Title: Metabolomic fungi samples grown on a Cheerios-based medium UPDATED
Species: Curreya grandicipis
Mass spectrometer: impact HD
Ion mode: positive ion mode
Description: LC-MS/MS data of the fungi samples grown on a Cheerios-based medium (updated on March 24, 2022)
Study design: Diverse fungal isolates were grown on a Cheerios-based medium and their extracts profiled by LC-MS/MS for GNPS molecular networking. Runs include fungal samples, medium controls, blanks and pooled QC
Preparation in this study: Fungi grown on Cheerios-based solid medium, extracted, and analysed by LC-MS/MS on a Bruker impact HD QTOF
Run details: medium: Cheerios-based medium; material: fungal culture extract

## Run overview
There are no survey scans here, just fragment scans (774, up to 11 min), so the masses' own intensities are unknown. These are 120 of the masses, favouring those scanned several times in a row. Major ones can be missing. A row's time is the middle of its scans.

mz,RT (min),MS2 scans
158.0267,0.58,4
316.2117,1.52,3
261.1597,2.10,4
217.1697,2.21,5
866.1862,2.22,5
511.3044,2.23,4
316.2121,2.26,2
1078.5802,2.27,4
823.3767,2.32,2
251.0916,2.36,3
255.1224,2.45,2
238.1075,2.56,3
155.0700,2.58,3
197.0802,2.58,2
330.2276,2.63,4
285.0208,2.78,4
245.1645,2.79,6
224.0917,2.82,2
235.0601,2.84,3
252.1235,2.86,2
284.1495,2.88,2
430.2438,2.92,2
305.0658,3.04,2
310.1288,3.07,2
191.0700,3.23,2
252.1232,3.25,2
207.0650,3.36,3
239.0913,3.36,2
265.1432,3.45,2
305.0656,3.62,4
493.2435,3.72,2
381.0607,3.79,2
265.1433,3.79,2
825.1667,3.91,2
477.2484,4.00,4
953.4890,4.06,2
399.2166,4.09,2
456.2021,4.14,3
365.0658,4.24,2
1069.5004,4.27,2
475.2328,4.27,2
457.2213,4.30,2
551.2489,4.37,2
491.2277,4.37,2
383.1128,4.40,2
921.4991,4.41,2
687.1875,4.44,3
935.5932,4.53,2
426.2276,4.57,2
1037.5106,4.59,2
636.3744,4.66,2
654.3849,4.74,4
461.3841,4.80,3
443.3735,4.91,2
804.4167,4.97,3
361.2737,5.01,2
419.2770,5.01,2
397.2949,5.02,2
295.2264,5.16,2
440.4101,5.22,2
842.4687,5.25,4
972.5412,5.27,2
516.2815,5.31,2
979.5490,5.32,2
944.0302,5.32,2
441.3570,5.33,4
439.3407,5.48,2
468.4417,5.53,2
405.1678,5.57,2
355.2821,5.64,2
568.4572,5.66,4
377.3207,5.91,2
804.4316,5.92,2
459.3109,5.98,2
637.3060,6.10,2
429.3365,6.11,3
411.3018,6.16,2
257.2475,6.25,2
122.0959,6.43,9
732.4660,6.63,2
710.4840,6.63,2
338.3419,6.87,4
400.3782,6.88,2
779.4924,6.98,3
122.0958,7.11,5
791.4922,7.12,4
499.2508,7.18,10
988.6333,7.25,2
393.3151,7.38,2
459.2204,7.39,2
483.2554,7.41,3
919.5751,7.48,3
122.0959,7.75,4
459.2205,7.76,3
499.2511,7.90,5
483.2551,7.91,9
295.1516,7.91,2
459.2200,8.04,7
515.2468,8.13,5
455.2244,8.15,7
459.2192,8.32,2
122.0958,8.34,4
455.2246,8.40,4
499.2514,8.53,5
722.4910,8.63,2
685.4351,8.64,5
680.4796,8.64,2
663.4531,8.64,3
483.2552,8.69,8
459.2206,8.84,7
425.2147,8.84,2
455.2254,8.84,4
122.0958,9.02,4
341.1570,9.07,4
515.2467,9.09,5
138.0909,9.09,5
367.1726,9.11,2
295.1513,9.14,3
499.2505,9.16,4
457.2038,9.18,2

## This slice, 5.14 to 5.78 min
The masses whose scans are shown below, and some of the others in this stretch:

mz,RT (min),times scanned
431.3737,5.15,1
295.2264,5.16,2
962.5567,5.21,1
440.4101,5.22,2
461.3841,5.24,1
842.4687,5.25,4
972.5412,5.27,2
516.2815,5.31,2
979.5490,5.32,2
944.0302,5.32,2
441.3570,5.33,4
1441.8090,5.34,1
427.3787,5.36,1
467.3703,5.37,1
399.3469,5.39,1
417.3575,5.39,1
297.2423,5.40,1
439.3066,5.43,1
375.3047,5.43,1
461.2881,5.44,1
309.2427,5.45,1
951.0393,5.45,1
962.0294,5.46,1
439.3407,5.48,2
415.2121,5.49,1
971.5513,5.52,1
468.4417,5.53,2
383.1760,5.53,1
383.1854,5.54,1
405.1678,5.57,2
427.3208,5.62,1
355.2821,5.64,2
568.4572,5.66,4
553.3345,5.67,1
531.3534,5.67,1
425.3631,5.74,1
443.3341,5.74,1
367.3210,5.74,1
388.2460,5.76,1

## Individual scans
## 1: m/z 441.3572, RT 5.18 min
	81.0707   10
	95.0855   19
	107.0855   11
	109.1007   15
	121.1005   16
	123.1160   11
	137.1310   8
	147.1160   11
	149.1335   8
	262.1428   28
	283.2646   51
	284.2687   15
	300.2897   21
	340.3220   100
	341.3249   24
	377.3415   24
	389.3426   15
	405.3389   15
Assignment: Low-mass fragments fit 147.1160 C11H15+, 123.1160 C9H15+, 121.1005 C9H13+, 109.1007 C8H13+, 107.0855 C8H11+, 95.0855 C7H11+. No formula scored well. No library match.

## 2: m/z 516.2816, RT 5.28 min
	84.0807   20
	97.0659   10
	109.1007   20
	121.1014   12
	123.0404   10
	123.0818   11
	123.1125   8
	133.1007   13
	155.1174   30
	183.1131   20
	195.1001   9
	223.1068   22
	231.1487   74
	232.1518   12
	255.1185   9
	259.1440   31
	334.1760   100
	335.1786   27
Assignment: Likely formula C26H37N5O6 ([M+H]+, ion C26H38N5O6+).
Annotated peaks: m/z 84.0807 C5H10N+ | m/z 109.1007 C8H13+ | m/z 121.1014 C9H13+ | m/z 133.1007 C10H13+ | m/z 155.1174 C8H15N2O+ | m/z 183.1131 C9H15N2O2+ | m/z 195.1001 C11H15O3+ | m/z 223.1068 C11H15N2O3+ | m/z 231.1487 C14H19N2O+ | m/z 259.1440 C15H19N2O2+ | m/z 334.1760 C17H24N3O4+

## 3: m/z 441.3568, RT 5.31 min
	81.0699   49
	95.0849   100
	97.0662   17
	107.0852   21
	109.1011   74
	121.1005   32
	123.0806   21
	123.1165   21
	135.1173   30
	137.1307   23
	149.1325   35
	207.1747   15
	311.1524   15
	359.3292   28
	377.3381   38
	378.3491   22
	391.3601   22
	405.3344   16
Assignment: Ion formula probably C26H49O5+. A better scan would help confirm this.
Annotated peaks: m/z 81.0699 C6H9+ | m/z 95.0849 C7H11+ | m/z 107.0852 C8H11+ | m/z 109.1011 C8H13+ | m/z 121.1005 C9H13+ | m/z 123.1165 C9H15+ | m/z 135.1173 C10H15+ | m/z 149.1325 C11H17+ | m/z 359.3292 C25H43O+ | m/z 405.3344 C26H45O3+ loss of 2 H2O

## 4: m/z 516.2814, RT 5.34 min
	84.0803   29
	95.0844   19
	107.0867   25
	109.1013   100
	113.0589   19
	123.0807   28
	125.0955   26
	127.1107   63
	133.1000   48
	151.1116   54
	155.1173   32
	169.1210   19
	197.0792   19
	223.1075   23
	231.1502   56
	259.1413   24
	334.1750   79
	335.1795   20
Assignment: Likely formula C26H37N5O6 ([M+H]+, ion C26H38N5O6+). A better scan would help confirm this.
Annotated peaks: m/z 84.0803 C5H10N+ | m/z 95.0844 C7H11+ | m/z 109.1013 C8H13+ | m/z 113.0589 C6H9O2+ | m/z 125.0955 C8H13O+ | m/z 127.1107 C8H15O+ | m/z 133.1000 C10H13+ | m/z 151.1116 C10H15O+ | m/z 155.1173 C8H15N2O+ | m/z 169.1210 C10H17O2+ | m/z 197.0792 C8H11N3O3+• | m/z 223.1075 C11H15N2O3+ | m/z 334.1750 C17H24N3O4+

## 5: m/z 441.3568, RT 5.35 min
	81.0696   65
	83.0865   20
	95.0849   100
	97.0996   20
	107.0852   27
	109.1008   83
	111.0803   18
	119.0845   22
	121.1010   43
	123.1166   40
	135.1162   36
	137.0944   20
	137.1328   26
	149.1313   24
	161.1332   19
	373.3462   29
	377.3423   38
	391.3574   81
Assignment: Ion formula probably C26H49O5+. A better scan would help confirm this.
Annotated peaks: m/z 81.0696 C6H9+ | m/z 95.0849 C7H11+ | m/z 107.0852 C8H11+ | m/z 109.1008 C8H13+ | m/z 111.0803 C7H11O+ | m/z 119.0845 C9H11+ | m/z 121.1010 C9H13+ | m/z 123.1166 C9H15+ | m/z 135.1162 C10H15+ | m/z 137.1328 C10H17+ | m/z 149.1313 C11H17+

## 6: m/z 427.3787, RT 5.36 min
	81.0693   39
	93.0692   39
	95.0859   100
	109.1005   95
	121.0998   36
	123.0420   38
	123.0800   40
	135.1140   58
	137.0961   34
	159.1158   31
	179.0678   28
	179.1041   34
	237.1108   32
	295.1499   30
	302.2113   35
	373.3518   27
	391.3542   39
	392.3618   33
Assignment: Ion formula probably C26H51O4+.

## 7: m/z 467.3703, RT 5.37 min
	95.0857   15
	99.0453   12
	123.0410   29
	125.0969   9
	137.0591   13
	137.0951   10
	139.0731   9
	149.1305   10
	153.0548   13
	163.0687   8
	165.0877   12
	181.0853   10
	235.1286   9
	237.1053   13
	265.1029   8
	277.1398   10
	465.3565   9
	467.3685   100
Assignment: The ion is C26H52NaO5+. This ion alone may not settle the call.

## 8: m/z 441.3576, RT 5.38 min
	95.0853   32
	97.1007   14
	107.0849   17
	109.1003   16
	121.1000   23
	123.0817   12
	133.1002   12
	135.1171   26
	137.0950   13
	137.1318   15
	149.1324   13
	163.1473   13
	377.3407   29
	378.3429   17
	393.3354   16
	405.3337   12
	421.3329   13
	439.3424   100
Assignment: Ion formula probably C26H49O5+.
Annotated peaks: m/z 95.0853 C7H11+ | m/z 97.1007 C7H13+ | m/z 107.0849 C8H11+ | m/z 109.1003 C8H13+ | m/z 121.1000 C9H13+ | m/z 133.1002 C10H13+ | m/z 135.1171 C10H15+ | m/z 137.0950 C9H13O+ | m/z 137.1318 C10H17+ | m/z 149.1324 C11H17+ | m/z 163.1473 C12H19+ | m/z 377.3407 C25H45O2+ loss of CH2O2 + H2O | m/z 393.3354 C25H45O3+ loss of CH4O2 | m/z 405.3337 C26H45O3+ loss of 2 H2O

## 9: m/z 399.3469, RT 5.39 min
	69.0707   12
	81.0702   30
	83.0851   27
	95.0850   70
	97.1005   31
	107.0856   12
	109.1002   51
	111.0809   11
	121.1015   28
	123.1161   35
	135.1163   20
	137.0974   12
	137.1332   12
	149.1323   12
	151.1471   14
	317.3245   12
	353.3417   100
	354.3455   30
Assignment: Likely formula C24H46O4 ([M+H]+, ion C24H47O4+).
Annotated peaks: m/z 81.0702 C6H9+ | m/z 83.0851 C6H11+ | m/z 95.0850 C7H11+ | m/z 97.1005 C7H13+ | m/z 107.0856 C8H11+ | m/z 109.1002 C8H13+ | m/z 111.0809 C7H11O+ | m/z 121.1015 C9H13+ | m/z 123.1161 C9H15+ | m/z 135.1163 C10H15+ | m/z 149.1323 C11H17+ | m/z 151.1471 C11H19+

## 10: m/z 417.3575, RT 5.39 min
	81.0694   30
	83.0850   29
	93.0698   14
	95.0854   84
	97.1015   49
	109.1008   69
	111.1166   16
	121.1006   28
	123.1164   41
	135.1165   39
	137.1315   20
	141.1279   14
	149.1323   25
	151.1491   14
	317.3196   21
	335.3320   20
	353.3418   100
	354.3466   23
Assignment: Ion formula probably C24H49O5+.
Annotated peaks: m/z 81.0694 C6H9+ | m/z 83.0850 C6H11+ | m/z 93.0698 C7H9+ | m/z 95.0854 C7H11+ | m/z 97.1015 C7H13+ | m/z 109.1008 C8H13+ | m/z 111.1166 C8H15+ | m/z 121.1006 C9H13+ | m/z 123.1164 C9H15+ | m/z 135.1165 C10H15+ | m/z 137.1315 C10H17+ | m/z 141.1279 C9H17O+ | m/z 149.1323 C11H17+ | m/z 317.3196 C23H41+

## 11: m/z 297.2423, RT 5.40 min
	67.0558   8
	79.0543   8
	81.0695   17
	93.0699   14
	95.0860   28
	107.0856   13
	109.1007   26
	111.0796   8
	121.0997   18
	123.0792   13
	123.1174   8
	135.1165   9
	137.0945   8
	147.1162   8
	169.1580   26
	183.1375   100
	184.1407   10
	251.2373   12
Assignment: Likely formula C18H32O3 ([M+H]+, ion C18H33O3+).
Annotated peaks: m/z 79.0543 C6H7+ | m/z 81.0695 C6H9+ | m/z 93.0699 C7H9+ | m/z 95.0860 C7H11+ | m/z 107.0856 C8H11+ | m/z 109.1007 C8H13+ | m/z 111.0796 C7H11O+ | m/z 135.1165 C10H15+ | m/z 147.1162 C11H15+ | m/z 169.1580 C11H21O+ | m/z 183.1375 C11H19O2+

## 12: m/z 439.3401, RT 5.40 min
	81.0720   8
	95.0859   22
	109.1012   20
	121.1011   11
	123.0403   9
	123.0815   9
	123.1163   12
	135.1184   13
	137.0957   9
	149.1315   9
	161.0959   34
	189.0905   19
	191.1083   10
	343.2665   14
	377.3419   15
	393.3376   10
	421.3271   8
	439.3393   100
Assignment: Losses from the precursor: H2O to 421.3271. Low-mass fragments fit 149.1315 C11H17+, 137.0957 C9H13O+, 123.1163 C9H15+, 121.1011 C9H13+, 109.1012 C8H13+. No formula scored well. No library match.

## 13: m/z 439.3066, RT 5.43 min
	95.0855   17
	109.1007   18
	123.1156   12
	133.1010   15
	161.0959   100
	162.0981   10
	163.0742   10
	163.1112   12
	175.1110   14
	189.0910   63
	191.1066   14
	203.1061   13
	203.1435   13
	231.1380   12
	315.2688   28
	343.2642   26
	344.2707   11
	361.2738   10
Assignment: Level 3: related to the [M+H]+ ion of Radiclonic acid, CCC(C)CC(C)CC(CO)CC(C)C=C(C)C=C(CC(C)C(=O)O)C(=O)O, with +C2H2O (+42.0106 Da). (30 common, 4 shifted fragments) So [M+H]+ of C25H42O6. The scaffold is a hypothesis.
Annotated peaks: m/z 95.0855 C7H11+ | m/z 109.1007 C8H13+ | m/z 123.1156 C9H15+ | m/z 133.1010 C10H13+ | m/z 161.0959 C11H13O+ | m/z 163.0742 C10H11O2+ | m/z 163.1112 C11H15O+ | m/z 175.1110 C12H15O+ | m/z 189.0910 C12H13O2+ | m/z 191.1066 C12H15O2+ | m/z 203.1061 C13H15O2+ | m/z 231.1380 C15H19O2+ | m/z 361.2738 C23H37O3+ loss of C2H6O3

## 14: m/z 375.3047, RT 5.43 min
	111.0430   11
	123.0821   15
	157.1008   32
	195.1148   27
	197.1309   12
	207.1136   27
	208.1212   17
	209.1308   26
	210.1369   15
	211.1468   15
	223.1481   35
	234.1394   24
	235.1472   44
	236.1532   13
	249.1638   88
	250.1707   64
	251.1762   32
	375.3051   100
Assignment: Ion formula probably C28H39+. This ion alone may not settle the call.
Annotated peaks: m/z 157.1008 C12H13+ | m/z 197.1309 C15H17+ | m/z 209.1308 C16H17+ | m/z 211.1468 C16H19+ | m/z 223.1481 C17H19+ | m/z 234.1394 C18H18+• | m/z 235.1472 C18H19+ | m/z 249.1638 C19H21+ | m/z 250.1707 C19H22+• | m/z 375.3051 C28H39+ (precursor)

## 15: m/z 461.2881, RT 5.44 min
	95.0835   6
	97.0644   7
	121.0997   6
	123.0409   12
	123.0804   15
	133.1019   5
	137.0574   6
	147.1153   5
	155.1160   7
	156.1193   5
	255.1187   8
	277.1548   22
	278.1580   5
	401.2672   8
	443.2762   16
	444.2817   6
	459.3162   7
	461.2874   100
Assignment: Comes out with scan 13, and the two masses fit one molecule, C25H42O6, as [M+H]+ there and [M+Na]+ here. Going by this scan only: Losses from the precursor: H2O to 443.2762, C2H4O2 to 401.2672. Low-mass fragments fit 97.0644 C6H9O+. No formula scored well. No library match.

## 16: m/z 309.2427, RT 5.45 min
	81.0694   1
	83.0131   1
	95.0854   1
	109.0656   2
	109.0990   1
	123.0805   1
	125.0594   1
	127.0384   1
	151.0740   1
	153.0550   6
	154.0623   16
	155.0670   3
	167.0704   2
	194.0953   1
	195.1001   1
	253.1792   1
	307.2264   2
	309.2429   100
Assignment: Ion formula probably C19H33O3+.
Candidates for C19H32O3 [M+H]+, with the chance of each: 2-dodecyl-6-methoxybenzene-1,4-diol, CCCCCCCCCCCCc1cc(O)cc(OC)c1O 11% | CCCCCCCCCCc1oc(OC)c(CC)c(=O)c1C 5% | something else 84%
Annotated peaks: m/z 81.0694 C6H9+ | m/z 83.0131 C4H3O2+ | m/z 95.0854 C7H11+ | m/z 125.0594 C7H9O2+ | m/z 153.0550 C8H9O3+ | m/z 154.0623 C8H10O3+• | m/z 167.0704 C9H11O3+ | m/z 253.1792 C15H25O3+ loss of C4H8 | m/z 309.2429 C19H33O3+ (precursor)

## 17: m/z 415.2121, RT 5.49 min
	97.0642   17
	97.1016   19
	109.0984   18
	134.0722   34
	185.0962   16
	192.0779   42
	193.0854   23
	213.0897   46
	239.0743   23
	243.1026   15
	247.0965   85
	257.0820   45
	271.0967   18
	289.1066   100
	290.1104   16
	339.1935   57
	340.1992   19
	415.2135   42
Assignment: Ion formula probably C24H31O6+.
Annotated peaks: m/z 97.0642 C6H9O+ | m/z 97.1016 C7H13+ | m/z 134.0722 C9H10O+• | m/z 185.0962 C13H13O+ | m/z 192.0779 C11H12O3+• | m/z 193.0854 C11H13O3+ | m/z 213.0897 C14H13O2+ | m/z 247.0965 C14H15O4+ | m/z 289.1066 C16H17O5+ | m/z 339.1935 C22H27O3+ loss of C2H4O3 | m/z 415.2135 C24H31O6+ (precursor)

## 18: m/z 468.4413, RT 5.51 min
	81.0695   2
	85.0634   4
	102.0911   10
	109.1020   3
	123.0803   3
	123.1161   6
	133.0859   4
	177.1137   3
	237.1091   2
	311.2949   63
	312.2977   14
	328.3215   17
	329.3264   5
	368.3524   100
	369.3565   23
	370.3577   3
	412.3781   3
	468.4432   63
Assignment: Low-mass fragments fit 123.1161 C9H15+, 102.0911 C5H12NO+. No formula scored well. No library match.

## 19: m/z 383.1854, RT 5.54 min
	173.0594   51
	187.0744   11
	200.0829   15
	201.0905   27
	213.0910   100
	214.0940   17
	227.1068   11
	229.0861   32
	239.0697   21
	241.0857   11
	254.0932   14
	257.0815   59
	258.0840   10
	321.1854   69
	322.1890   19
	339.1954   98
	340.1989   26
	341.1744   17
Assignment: [M+H]+ of C23H26O5; a weak lead is Monascorubrin, CC=CC1=CC2=CC3=C(C(=O)CCCCCCC)C(=O)OC3(C)C(=O)C2=CO1 or something close to it.
Candidates for C23H26O5 [M+H]+, with the chance of each: Monascorubrin, CC=CC1=CC2=CC3=C(C(=O)CCCCCCC)C(=O)OC3(C)C(=O)C2=CO1 39% | something else 61%
Annotated peaks: m/z 173.0594 C11H9O2+ | m/z 187.0744 C12H11O2+ | m/z 200.0829 C13H12O2+• | m/z 201.0905 C13H13O2+ | m/z 213.0910 C14H13O2+ | m/z 227.1068 C15H15O2+ | m/z 229.0861 C14H13O3+ | m/z 239.0697 C15H11O3+ | m/z 241.0857 C15H13O3+ | m/z 254.0932 C16H14O3+• | m/z 339.1954 C22H27O3+ loss of CO2 | m/z 341.1744 C21H25O4+ loss of C2H2O

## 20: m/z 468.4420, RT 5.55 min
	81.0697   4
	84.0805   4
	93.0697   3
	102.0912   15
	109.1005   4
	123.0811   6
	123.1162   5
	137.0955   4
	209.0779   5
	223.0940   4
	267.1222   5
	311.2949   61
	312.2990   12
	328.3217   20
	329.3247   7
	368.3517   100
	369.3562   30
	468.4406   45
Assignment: [M+H]+ of C29H57NO3; a weak lead is CCCCCCCCCCCCCCCCCC(=O)OCCN1C(C)(C)CC(O)CC1(C)C or something close to it.

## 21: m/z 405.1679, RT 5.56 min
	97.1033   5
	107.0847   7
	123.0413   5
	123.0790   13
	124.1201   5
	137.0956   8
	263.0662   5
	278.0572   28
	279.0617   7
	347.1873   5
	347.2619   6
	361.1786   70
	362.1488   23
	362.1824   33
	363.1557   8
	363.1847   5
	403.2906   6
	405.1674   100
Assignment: Appears at about the same time as scan 19, and together they fit one molecule, C23H26O5, as [M+H]+ there and [M+Na]+ here. So this ion is probably C23H26NaO5+.

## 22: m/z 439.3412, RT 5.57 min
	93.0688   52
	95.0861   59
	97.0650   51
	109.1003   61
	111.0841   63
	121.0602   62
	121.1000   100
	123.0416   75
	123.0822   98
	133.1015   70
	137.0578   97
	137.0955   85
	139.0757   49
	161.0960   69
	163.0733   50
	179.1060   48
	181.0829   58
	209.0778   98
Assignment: Ion formula probably C26H47O5+. Some main peaks are unassigned, so the spectrum may be mixed.

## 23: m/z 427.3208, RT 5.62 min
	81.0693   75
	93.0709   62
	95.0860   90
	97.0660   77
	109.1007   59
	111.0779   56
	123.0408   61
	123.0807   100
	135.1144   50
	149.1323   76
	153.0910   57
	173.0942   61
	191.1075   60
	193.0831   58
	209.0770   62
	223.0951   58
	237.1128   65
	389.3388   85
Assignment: Ion formula probably C28H43O3+.

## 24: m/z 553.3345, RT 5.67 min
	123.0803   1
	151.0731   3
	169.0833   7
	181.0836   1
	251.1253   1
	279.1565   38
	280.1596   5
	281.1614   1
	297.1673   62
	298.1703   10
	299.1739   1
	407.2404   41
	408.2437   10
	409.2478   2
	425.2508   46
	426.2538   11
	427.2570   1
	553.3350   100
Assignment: Ion formula probably C28H50NaO9+.
Annotated peaks: m/z 151.0731 C7H12NaO2+ | m/z 169.0833 C7H14NaO3+ | m/z 279.1565 C14H24NaO4+ | m/z 297.1673 C14H26NaO5+ | m/z 407.2404 C21H36NaO6+ | m/z 553.3350 C28H50NaO9+ (precursor)

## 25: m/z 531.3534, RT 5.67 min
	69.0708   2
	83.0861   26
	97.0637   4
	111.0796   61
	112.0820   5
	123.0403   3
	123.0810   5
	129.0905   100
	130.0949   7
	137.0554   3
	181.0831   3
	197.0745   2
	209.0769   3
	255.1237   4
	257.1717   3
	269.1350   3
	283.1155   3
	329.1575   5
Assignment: Ion formula probably C28H51O9+.
Annotated peaks: m/z 83.0861 C6H11+ | m/z 111.0796 C7H11O+ | m/z 129.0905 C7H13O2+ | m/z 329.1575 C16H25O7+

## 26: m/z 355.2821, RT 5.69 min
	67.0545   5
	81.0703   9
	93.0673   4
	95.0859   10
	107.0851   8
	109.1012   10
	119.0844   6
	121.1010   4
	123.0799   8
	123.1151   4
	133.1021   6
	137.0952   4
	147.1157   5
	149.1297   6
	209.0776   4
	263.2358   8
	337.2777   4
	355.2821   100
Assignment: Low-mass fragments fit 121.1010 C9H13+, 109.1012 C8H13+, 107.0851 C8H11+, 67.0545 C5H7+. No formula scored well. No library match.

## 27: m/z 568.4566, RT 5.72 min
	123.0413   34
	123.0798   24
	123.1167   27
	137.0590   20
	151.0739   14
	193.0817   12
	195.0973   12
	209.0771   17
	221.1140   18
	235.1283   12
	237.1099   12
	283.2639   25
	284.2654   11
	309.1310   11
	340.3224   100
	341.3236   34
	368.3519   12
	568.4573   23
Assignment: Ion formula probably C33H62NO6+.

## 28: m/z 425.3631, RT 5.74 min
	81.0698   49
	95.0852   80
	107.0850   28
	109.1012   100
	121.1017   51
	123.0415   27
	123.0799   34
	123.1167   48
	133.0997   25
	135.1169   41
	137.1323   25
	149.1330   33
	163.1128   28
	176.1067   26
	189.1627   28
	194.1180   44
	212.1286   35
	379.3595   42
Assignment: Ion formula probably C26H49O4+.
Annotated peaks: m/z 81.0698 C6H9+ | m/z 95.0852 C7H11+ | m/z 107.0850 C8H11+ | m/z 109.1012 C8H13+ | m/z 121.1017 C9H13+ | m/z 123.1167 C9H15+ | m/z 135.1169 C10H15+ | m/z 137.1323 C10H17+ | m/z 189.1627 C14H21+

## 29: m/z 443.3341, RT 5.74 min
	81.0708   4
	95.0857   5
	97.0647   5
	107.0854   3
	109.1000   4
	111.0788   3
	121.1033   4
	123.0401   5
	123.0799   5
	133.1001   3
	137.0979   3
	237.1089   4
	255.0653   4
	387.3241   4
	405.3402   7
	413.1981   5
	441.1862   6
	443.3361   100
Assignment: Low-mass fragments fit 133.1001 C10H13+, 107.0854 C8H11+, 97.0647 C6H9O+, 95.0857 C7H11+. No formula scored well. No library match.

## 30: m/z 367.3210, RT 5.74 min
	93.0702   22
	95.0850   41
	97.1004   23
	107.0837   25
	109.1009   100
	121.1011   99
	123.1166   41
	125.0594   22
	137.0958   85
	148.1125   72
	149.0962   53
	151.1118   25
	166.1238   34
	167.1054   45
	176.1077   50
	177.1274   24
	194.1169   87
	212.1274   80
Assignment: Low-mass fragments fit 151.1118 C10H15O+, 149.0962 C10H13O+, 137.0958 C9H13O+, 125.0594 C7H9O2+, 123.1166 C9H15+, 121.1011 C9H13+, 109.1009 C8H13+, 97.1004 C7H13+, 95.0850 C7H11+, 93.0702 C7H9+. No formula scored well. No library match.

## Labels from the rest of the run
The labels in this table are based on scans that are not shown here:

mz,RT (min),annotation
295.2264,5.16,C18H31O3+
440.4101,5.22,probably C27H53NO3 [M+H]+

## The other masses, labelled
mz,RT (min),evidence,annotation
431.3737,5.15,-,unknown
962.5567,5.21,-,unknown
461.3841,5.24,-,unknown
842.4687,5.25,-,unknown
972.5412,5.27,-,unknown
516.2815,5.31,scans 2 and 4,probably C26H37N5O6 [M+H]+
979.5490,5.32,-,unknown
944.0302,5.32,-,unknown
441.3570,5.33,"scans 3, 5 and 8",tentatively C26H49O5+
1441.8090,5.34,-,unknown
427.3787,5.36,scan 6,tentatively C26H51O4+
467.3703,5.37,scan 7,probably C26H52NaO5+
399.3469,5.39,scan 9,probably C24H46O4 [M+H]+
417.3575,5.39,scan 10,tentatively C24H49O5+
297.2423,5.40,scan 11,probably C18H32O3 [M+H]+
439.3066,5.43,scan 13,probably C25H42O6 [M+H]+
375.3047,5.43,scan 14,tentatively C28H39+
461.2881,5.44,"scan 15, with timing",probably [M+Na]+ of the molecule that gives 439.3066 (C25H42O6)
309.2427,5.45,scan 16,tentatively C19H33O3+
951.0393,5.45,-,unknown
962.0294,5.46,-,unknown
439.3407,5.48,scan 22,tentatively C26H47O5+ (the spectrum may be mixed)
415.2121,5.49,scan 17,tentatively C24H31O6+
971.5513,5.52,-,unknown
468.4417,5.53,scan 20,"tentatively CCCCCCCCCCCCCCCCCC(=O)OCCN1C(C)(C)CC(O)CC1(C)C or an isomer, C29H57NO3 [M+H]+, usually a lab contaminant"
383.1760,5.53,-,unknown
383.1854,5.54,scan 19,"tentatively Monascorubrin or an isomer, C23H26O5 [M+H]+"
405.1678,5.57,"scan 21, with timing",probably [M+Na]+ of the molecule that gives 383.1854 (tentatively Monascorubrin or an isomer)
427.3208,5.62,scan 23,tentatively C28H43O3+
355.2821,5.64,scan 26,unknown
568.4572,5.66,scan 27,tentatively C33H62NO6+
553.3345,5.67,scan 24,tentatively C28H50NaO9+
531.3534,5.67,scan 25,tentatively C28H51O9+
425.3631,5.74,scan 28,tentatively C26H49O4+
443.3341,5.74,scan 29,unknown
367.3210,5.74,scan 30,unknown
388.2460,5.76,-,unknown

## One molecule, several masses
- At 5.43 min, 2 masses probably come from one molecule, C25H42O6: 439.3066 [M+H]+ and 461.2881 [M+Na]+.
- At 5.54 min, 2 masses probably come from one molecule, tentatively Monascorubrin or an isomer (C23H26O5): 383.1854 [M+H]+ and 405.1678 [M+Na]+.